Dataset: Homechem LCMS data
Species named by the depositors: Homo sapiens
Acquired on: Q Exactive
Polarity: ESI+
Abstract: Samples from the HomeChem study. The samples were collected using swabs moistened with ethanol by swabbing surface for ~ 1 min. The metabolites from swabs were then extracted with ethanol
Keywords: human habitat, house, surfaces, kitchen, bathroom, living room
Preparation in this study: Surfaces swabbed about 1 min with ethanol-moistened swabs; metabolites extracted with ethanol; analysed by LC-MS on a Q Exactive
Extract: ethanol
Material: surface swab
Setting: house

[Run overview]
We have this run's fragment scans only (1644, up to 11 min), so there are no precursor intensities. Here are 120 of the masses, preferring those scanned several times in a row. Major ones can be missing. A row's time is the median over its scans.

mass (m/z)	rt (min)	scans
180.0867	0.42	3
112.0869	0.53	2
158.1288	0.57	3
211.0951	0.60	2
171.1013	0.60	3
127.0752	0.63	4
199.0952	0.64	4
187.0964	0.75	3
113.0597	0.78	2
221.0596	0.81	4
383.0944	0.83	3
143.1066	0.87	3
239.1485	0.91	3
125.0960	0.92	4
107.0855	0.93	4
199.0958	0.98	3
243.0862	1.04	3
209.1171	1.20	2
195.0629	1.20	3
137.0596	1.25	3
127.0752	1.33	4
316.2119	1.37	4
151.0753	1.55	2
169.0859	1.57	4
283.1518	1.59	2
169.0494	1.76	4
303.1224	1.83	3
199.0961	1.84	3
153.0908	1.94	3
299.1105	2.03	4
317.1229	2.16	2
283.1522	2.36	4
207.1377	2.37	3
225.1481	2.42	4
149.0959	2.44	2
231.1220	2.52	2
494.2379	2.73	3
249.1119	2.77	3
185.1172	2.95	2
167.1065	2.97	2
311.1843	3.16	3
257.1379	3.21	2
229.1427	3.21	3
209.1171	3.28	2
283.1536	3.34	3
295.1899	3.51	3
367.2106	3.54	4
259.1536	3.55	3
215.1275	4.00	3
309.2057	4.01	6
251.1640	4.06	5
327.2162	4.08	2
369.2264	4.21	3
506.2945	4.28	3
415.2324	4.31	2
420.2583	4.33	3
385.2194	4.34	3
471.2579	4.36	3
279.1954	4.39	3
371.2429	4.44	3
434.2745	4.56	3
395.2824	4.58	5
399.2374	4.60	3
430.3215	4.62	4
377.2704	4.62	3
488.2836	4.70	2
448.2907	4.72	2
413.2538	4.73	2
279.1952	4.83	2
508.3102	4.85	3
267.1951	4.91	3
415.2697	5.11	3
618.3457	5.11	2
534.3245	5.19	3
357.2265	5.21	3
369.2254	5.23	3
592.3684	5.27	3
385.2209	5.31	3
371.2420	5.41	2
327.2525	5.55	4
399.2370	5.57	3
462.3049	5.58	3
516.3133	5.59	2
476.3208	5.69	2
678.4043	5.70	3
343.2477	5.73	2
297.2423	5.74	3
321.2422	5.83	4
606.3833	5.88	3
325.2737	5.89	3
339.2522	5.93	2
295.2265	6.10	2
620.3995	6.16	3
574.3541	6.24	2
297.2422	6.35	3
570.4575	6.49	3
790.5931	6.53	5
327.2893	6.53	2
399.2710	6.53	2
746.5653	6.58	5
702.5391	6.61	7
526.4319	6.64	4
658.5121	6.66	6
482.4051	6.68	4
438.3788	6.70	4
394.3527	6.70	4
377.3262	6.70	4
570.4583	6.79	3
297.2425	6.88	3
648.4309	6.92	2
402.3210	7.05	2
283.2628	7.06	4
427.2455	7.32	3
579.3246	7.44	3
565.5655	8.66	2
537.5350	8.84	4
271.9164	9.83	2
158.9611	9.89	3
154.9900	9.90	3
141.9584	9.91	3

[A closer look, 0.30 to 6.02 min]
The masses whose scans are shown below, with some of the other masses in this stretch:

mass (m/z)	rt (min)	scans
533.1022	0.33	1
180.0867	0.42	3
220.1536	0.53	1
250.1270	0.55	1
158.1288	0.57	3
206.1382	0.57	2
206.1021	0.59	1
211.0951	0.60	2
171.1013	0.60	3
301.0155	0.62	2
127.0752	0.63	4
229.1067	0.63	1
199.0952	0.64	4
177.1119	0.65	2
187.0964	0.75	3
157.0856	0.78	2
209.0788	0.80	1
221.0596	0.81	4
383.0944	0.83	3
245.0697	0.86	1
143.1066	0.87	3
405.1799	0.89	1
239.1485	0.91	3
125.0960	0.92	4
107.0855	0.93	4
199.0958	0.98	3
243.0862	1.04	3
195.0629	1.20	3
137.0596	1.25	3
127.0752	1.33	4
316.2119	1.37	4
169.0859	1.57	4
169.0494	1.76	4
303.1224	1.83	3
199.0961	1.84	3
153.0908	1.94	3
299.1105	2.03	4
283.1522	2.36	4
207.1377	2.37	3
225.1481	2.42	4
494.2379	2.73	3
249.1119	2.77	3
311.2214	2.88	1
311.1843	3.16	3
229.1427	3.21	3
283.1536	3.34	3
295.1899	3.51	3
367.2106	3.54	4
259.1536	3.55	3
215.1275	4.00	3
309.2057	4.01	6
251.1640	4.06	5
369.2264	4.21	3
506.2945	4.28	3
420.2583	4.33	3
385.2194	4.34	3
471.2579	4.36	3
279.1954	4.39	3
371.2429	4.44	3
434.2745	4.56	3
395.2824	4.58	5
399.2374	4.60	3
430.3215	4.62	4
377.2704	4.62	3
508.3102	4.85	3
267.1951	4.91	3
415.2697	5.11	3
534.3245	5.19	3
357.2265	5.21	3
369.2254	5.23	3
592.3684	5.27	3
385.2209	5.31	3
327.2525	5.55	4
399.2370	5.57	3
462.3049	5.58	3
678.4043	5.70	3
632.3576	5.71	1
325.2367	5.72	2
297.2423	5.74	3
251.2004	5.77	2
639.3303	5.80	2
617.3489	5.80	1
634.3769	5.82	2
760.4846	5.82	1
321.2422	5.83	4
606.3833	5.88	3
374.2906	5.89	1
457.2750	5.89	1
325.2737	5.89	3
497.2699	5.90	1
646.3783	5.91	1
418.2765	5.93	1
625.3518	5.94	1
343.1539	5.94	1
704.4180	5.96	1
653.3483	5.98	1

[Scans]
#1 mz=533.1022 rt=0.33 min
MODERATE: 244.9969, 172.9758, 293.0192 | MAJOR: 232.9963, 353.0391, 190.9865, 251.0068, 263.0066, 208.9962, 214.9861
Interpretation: Mass differences fit C6H12O6 to 353.0391, C12H20O10 to 208.9962. Candidate ion formulas, none certain: C15H27N4O13P2+ 0.13.

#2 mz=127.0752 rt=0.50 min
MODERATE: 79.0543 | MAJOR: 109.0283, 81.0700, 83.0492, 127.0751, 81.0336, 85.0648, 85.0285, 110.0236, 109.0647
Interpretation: Ion C7H11O2+, likely [M+H]+ of C7H10O2; structure open. (p = 0.78).
Peak assignments: 127.0751 precursor | 109.0647 C7H9O+ | 85.0648 C5H9O+ | 85.0285 C4H5O2+ | 83.0492 C5H7O+ | 81.0700 C6H9+ | 81.0336 C5H5O+ | 79.0543 C6H7+
Candidates for C7H10O2 [M+H]+, with the chance of each: 2-oxohept-3-enal, CCCC=CC(=O)C=O (9%) | 5-propylfuran-3-one, CCCC1=CC(=O)CO1 (6%) | 2-propylbut-2-enedial, CCCC(C=O)=CC=O (4%) | 4-oxohept-2-enal, CCCC(=O)C=CC=O (4%) | not listed (77%)

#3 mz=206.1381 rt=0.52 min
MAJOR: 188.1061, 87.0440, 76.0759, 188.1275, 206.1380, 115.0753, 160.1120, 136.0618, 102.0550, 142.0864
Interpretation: Ion formula probably C9H20NO4+. (p = 0.72).
Peak assignments: 206.1380 precursor | 188.1275 C9H18NO3+ | 142.0864 C7H12NO2+ | 115.0753 C6H11O2+ | 102.0550 C4H8NO2+ | 87.0440 C4H7O2+ | 76.0759 C3H10NO+

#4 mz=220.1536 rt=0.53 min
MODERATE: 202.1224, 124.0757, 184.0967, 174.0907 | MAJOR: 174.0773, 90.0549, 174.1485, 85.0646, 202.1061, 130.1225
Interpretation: Ion C10H22NO4+, likely [M+H]+ of C10H21NO4; structure open. (p = 0.72).
Peak assignments: 174.1485 C9H20NO2+ | 130.1225 C7H16NO+ | 124.0757 C7H10NO+ | 90.0549 C3H8NO2+ | 85.0646 C5H9O+

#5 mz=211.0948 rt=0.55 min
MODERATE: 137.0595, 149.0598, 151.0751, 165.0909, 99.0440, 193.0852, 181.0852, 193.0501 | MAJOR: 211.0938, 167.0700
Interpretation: Ion formula probably C9H16NaO4+. A better scan would help confirm this.

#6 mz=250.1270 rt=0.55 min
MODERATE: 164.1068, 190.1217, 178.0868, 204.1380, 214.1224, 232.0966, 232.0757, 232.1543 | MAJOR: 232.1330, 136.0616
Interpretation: Ion formula probably C10H20NO6+. A better scan would help confirm this.

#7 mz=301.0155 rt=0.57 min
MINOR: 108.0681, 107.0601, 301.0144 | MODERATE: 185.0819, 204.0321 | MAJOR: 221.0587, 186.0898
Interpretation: Mass differences fit SO3 to 221.0587. Candidate ion formulas, none certain: C10H10ClN4O3S+ 0.28.

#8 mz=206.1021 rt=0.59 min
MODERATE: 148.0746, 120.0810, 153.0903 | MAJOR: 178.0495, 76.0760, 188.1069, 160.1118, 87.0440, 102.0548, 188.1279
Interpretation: The ion is C8H16NO5+. A better scan would help confirm this.

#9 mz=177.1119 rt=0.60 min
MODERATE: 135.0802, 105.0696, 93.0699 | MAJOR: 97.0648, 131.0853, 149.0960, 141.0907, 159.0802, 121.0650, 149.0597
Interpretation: Ion C8H17O4+, likely [M+H]+ of C8H16O4; structure open.

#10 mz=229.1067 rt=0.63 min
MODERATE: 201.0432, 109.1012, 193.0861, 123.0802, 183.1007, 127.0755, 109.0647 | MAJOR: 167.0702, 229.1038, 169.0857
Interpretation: Ion C11H17O5+, likely [M+H]+ of C11H16O5; structure open. A better scan would help confirm this. (p = 0.79).
Peak assignments: 193.0861 C11H13O3+ | 183.1007 C10H15O3+ | 169.0857 C9H13O3+ | 167.0702 C9H11O3+ | 127.0755 C7H11O2+ | 109.1012 C8H13+ | 109.0647 C7H9O+

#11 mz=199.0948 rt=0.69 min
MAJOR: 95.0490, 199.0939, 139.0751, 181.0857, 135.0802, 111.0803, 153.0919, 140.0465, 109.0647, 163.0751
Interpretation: Small ions: 111.0803 C7H11O+, 109.0647 C7H9O+.

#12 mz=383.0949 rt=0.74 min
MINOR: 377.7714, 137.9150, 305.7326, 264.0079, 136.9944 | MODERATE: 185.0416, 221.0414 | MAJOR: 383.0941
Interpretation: Ion formula probably C15H20NaO10+. (p = 0.77).
Peak assignments: 383.0941 precursor | 221.0414 C9H10NaO5+ | 185.0416 C6H10NaO5+
Candidates for C15H20O10 [M+Na]+, with the chance of each: COc1cc(C(=O)OC2OC(CO)C(O)C(O)C2O)cc(O)c1OC (7%) | Benzoic acid + 1O, 2MeO, O-Hex, COc1cc(C(=O)OC2OC(CO)C(O)C(O)C2O)cc(OC)c1O (6%) | Glucosyringic acid, COc1cc(C(=O)O)cc(OC)c1OC1OC(CO)C(O)C(O)C1O (5%) | COc1cc(C(=O)O)c(OC)cc1OC1OC(CO)C(O)C(O)C1O (in silico) (5%) | not listed (77%)

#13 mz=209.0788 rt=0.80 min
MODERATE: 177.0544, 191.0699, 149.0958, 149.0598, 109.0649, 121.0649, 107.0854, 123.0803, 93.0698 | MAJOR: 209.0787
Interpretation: Ion C9H14NaO4+, likely [M+Na]+ of C9H14O4; structure open. This ion alone may not settle the call. (p = 0.83).
Peak assignments: 209.0787 precursor | 149.0598 C9H9O2+ | 121.0649 C8H9O+ | 109.0649 C7H9O+ | 107.0854 C8H11+ | 93.0698 C7H9+

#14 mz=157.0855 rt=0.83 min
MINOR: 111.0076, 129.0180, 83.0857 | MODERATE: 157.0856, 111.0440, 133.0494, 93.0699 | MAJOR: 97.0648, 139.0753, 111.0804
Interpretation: The ion is C8H13O3+. A better scan would help confirm this. (p = 0.98).
Peak assignments: 157.0856 precursor | 139.0753 C8H11O2+ | 111.0804 C7H11O+ | 111.0440 C6H7O2+ | 97.0648 C6H9O+ | 93.0699 C7H9+

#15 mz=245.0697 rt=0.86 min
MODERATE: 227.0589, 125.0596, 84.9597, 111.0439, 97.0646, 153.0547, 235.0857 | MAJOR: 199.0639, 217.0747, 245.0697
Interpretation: Likely metal adduct ion. (p = 0.85)

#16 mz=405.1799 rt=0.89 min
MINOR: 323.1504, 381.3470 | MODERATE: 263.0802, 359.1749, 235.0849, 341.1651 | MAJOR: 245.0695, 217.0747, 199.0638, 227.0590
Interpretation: Candidate ion formulas, none certain: C16H29N4O6S+ 0.33; C15H35O8P2+ 0.10.

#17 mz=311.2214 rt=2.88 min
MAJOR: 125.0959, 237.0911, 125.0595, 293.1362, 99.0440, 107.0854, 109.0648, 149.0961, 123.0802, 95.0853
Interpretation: A weak lead: FA 18:3;O2, C18H30O4, [M+H]+. (p = 0.54).
Peak assignments: 149.0961 C10H13O+ | 125.0595 C7H9O2+ | 109.0648 C7H9O+ | 107.0854 C8H11+ | 99.0440 C5H7O2+ | 95.0853 C7H11+

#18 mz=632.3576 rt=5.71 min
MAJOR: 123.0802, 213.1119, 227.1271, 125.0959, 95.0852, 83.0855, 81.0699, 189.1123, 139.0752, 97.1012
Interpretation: Small ions: 97.1012 C7H13+, 95.0852 C7H11+, 83.0855 C6H11+, 81.0699 C6H9+. Candidate ion formulas, none certain: C38H50NO7+ 0.47; C35H54NO7S+ 0.09.

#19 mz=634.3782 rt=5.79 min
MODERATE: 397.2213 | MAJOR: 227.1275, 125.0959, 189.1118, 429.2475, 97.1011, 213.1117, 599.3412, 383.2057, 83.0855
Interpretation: Ion C31H56NO12+, likely [M+NH4]+ of C31H52O12; structure open. (p = 0.88).
Peak assignments: 599.3412 C31H51O11+ | 429.2475 C22H37O8+ | 397.2213 C21H33O7+ | 383.2057 C20H31O7+ | 227.1275 C12H19O4+ | 213.1117 C11H17O4+ | 189.1118 C9H17O4+ | 97.1011 C7H13+ | 83.0855 C6H11+

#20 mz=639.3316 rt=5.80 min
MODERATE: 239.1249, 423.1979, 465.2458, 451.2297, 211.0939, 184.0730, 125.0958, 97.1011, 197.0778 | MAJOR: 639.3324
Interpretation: Comes out with scan 19, and the two masses fit one molecule, C31H52O12, as [M+NH4]+ there and [M+Na]+ here. Without that clue: Small ions: 97.1011 C7H13+. Candidate ion formulas, none certain: C31H52NaO12+ 0.09.

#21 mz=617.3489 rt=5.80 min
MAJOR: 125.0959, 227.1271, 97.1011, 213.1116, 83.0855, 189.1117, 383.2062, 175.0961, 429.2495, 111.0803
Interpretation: Appears at about the same time as scan 19, and together they fit one molecule, C31H52O12, as [M+NH4]+ there and [M+H]+ here. So this ion is probably C31H53O12+.
Peak assignments: 429.2495 C22H37O8+ | 383.2062 C20H31O7+ | 227.1271 C12H19O4+ | 213.1116 C11H17O4+ | 189.1117 C9H17O4+ | 175.0961 C8H15O4+ | 111.0803 C7H11O+ | 97.1011 C7H13+ | 83.0855 C6H11+

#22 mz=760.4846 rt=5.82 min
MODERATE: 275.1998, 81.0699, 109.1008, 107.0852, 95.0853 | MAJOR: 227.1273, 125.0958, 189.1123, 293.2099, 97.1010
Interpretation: Ion C39H70NO13+, likely [M+NH4]+ of C39H66O13; structure open. (p = 0.85).
Peak assignments: 293.2099 C18H29O3+ | 275.1998 C18H27O2+ | 227.1273 C12H19O4+ | 189.1123 C9H17O4+ | 109.1008 C8H13+ | 107.0852 C8H11+ | 97.1010 C7H13+ | 95.0853 C7H11+ | 81.0699 C6H9+

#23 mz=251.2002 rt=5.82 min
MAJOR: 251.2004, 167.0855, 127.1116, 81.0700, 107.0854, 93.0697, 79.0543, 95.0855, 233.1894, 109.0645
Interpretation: The ion is C16H27O2+. (p = 1.00).
Peak assignments: 251.2004 precursor | 233.1894 C16H25O+ | 127.1116 C8H15O+ | 109.0645 C7H9O+ | 107.0854 C8H11+ | 95.0855 C7H11+ | 93.0697 C7H9+ | 81.0700 C6H9+ | 79.0543 C6H7+

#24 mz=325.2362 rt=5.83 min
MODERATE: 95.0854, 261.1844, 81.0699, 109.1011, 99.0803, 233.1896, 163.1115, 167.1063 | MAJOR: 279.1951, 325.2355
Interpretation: A weak lead: FA 17:3;O2 ethyl ester, C19H32O4, [M+H]+. (p = 0.57).
Peak assignments: 325.2355 precursor | 279.1951 C17H27O3+ | 261.1844 C17H25O2+ | 233.1896 C16H25O+ | 167.1063 C10H15O2+ | 163.1115 C11H15O+ | 109.1011 C8H13+ | 99.0803 C6H11O+ | 95.0854 C7H11+ | 81.0699 C6H9+

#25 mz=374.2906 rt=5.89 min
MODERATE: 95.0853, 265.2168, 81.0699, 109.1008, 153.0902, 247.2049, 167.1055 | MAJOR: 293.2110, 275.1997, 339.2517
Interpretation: Ion C20H40NO5+, likely [M+NH4]+ of C20H36O5; structure open. (p = 0.89). Class: Fatty Acyls.
Peak assignments: 339.2517 C20H35O4+ | 293.2110 C18H29O3+ | 275.1997 C18H27O2+ | 265.2168 C17H29O2+ | 247.2049 C17H27O+ | 167.1055 C10H15O2+ | 153.0902 C9H13O2+ | 109.1008 C8H13+ | 95.0853 C7H11+ | 81.0699 C6H9+

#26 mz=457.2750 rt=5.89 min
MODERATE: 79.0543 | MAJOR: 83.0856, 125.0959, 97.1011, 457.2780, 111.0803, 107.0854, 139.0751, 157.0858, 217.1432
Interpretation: Small ions: 157.0858 C8H13O3+, 111.0803 C7H11O+, 107.0854 C8H11+, 97.1011 C7H13+, 83.0856 C6H11+, 79.0543 C6H7+.

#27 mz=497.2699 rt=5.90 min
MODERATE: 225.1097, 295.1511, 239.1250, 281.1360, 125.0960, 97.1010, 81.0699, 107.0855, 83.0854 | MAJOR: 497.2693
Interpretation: Ion C24H42NaO9+, likely [M+Na]+ of C24H42O9; structure open. (p = 0.82).
Peak assignments: 497.2693 precursor | 295.1511 C14H24NaO5+ | 281.1360 C13H22NaO5+ | 239.1250 C11H20NaO4+ | 225.1097 C10H18NaO4+ | 107.0855 C8H11+ | 97.1010 C7H13+ | 83.0854 C6H11+ | 81.0699 C6H9+

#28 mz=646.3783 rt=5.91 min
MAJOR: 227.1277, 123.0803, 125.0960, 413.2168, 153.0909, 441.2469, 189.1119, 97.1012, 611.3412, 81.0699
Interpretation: Ion C32H56NO12+, likely [M+NH4]+ of C32H52O12; structure open. (p = 0.80).
Peak assignments: 611.3412 C32H51O11+ | 441.2469 C23H37O8+ | 413.2168 C21H33O8+ | 227.1277 C12H19O4+ | 189.1119 C9H17O4+ | 153.0909 C9H13O2+ | 97.1012 C7H13+ | 81.0699 C6H9+

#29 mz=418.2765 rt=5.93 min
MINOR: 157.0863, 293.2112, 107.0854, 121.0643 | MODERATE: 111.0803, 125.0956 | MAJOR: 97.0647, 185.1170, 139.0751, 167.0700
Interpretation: Small ions: 111.0803 C7H11O+, 97.0647 C6H9O+.

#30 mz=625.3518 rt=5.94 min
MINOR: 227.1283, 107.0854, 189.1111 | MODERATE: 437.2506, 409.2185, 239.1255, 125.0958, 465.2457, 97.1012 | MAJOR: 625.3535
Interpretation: Ion C31H54NaO11+, likely [M+Na]+ of C31H54O11; structure open. This ion alone may not settle the call. (p = 0.89).
Peak assignments: 625.3535 precursor | 465.2457 C23H38NaO8+ | 409.2185 C20H34NaO7+ | 239.1255 C11H20NaO4+ | 227.1283 C12H19O4+ | 189.1111 C9H17O4+ | 107.0854 C8H11+ | 97.1012 C7H13+

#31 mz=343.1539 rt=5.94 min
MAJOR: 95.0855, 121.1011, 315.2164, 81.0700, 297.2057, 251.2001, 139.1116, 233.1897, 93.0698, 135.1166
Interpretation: Ion formula probably C20H23O5+. A better scan would help confirm this. (p = 0.86).
Peak assignments: 139.1116 C9H15O+ | 135.1166 C10H15+ | 95.0855 C7H11+ | 93.0698 C7H9+ | 81.0700 C6H9+

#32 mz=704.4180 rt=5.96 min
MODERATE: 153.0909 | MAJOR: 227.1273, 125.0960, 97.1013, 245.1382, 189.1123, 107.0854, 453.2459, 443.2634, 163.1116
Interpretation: Small ions: 107.0854 C8H11+, 97.1013 C7H13+. Candidate ion formulas, none certain: C35H62NO13+ 0.15.

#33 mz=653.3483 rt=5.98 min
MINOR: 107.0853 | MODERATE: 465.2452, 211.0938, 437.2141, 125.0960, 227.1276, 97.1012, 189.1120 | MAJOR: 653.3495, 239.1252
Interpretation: Ion formula probably C32H54NaO12+. (p = 0.72).
Peak assignments: 653.3495 precursor | 465.2452 C23H38NaO8+ | 239.1252 C11H20NaO4+ | 227.1276 C12H19O4+ | 211.0938 C9H16NaO4+ | 189.1120 C9H17O4+ | 107.0853 C8H11+ | 97.1012 C7H13+
Candidates for C32H54O12 [M+Na]+, with the chance of each: CCOC(=O)CCCCCCCC(=O)OCC(COC(=O)CCCCCCCC(=O)O)OC(=O)CCCCCCCC(=O)O (in silico) (11%) | not listed (89%)

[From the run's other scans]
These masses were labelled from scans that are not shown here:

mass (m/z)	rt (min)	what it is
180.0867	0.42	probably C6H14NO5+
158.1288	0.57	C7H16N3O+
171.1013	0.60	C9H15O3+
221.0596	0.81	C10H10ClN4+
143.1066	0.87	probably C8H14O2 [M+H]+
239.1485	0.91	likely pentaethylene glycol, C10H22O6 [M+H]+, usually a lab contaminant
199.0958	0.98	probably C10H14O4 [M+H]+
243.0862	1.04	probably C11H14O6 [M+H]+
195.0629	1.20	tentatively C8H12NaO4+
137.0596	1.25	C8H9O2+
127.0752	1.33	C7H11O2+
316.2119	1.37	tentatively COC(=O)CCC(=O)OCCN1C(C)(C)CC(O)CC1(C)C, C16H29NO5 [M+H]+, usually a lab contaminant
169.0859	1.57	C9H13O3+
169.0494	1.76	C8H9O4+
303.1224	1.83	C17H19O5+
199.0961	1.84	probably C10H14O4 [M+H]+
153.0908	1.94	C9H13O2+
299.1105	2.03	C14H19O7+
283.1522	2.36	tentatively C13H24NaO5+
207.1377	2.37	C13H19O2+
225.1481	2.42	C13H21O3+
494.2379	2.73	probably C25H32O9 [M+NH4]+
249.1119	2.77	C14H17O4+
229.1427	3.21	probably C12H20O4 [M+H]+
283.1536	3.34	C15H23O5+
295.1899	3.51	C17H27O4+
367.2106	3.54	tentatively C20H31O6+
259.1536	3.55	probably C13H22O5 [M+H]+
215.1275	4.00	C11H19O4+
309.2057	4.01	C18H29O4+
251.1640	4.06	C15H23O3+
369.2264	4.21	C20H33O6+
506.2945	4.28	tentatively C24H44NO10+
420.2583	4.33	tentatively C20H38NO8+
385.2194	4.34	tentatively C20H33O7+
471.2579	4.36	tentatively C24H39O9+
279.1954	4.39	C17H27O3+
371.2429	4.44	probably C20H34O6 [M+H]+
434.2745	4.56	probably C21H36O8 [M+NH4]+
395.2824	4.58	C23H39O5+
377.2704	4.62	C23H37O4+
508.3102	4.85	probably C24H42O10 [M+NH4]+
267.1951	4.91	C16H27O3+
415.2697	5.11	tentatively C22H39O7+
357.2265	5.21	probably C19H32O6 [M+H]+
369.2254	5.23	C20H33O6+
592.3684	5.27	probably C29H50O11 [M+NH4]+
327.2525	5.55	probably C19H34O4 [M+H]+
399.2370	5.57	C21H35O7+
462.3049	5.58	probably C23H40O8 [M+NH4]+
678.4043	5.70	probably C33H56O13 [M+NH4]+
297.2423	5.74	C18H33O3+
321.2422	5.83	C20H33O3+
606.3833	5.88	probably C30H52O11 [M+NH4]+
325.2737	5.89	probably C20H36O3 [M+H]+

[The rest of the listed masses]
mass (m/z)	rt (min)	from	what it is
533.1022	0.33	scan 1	unknown
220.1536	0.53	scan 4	probably C10H21NO4 [M+H]+
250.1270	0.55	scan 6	tentatively C10H20NO6+
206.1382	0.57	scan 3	tentatively C9H20NO4+
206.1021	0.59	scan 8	probably C8H16NO5+
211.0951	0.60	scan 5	tentatively C9H16NaO4+
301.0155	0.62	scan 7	unknown
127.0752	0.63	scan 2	probably C7H10O2 [M+H]+
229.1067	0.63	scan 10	probably C11H16O5 [M+H]+
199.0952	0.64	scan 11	unknown
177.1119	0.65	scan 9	probably C8H16O4 [M+H]+
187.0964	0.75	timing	probably [M+H]+ of the molecule that gives 209.0788 (C9H14O4)
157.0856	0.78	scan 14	probably C8H13O3+
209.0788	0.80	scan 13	probably C9H14O4 [M+Na]+
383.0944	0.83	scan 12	tentatively C15H20NaO10+
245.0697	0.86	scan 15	probably a metal adduct ion
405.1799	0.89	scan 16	unknown
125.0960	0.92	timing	probably [M+H-H2O]+ of the molecule that gives 143.1066 (C8H14O2)
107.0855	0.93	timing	probably [M+H-2H2O]+ of the molecule that gives 143.1066 (C8H14O2)
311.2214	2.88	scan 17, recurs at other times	tentatively FA 18:3;O2, C18H30O4 [M+H]+ (perhaps background, or a peak's tail)
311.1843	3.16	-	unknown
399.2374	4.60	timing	probably [M+H-H2O]+ of the molecule that gives 434.2745 (C21H36O8)
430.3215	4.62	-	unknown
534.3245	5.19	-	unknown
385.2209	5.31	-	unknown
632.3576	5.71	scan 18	unknown
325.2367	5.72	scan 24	tentatively FA 17:3;O2 ethyl ester, C19H32O4 [M+H]+
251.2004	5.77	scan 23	C16H27O2+
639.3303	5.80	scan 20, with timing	probably [M+Na]+ of the molecule that gives 634.3769 (C31H52O12)
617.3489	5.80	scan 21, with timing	probably [M+H]+ of the molecule that gives 634.3769 (C31H52O12)
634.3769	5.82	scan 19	probably C31H52O12 [M+NH4]+
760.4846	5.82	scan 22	probably C39H66O13 [M+NH4]+
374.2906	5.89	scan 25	probably C20H36O5 [M+NH4]+
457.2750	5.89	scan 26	unknown
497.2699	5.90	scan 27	probably C24H42O9 [M+Na]+
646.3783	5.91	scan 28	probably C32H52O12 [M+NH4]+
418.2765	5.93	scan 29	unknown
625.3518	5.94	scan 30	probably C31H54O11 [M+Na]+
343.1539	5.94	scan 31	tentatively C20H23O5+
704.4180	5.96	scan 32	unknown
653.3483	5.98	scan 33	tentatively C32H54NaO12+

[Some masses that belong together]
- At 0.80 min, 2 masses probably come from one molecule, C9H14O4: 209.0788 [M+Na]+ and 187.0964 [M+H]+.
- At 0.87 min, 3 masses probably come from one molecule, C8H14O2: 143.1066 [M+H]+, 125.0960 [M+H-H2O]+ and 107.0855 [M+H-2H2O]+.
- At 4.56 min, 2 masses probably come from one molecule, C21H36O8: 434.2745 [M+NH4]+ and 399.2374 [M+H-H2O]+.
- At 5.82 min, 3 masses probably come from one molecule, C31H52O12: 634.3769 [M+NH4]+, 617.3489 [M+H]+ and 639.3303 [M+Na]+.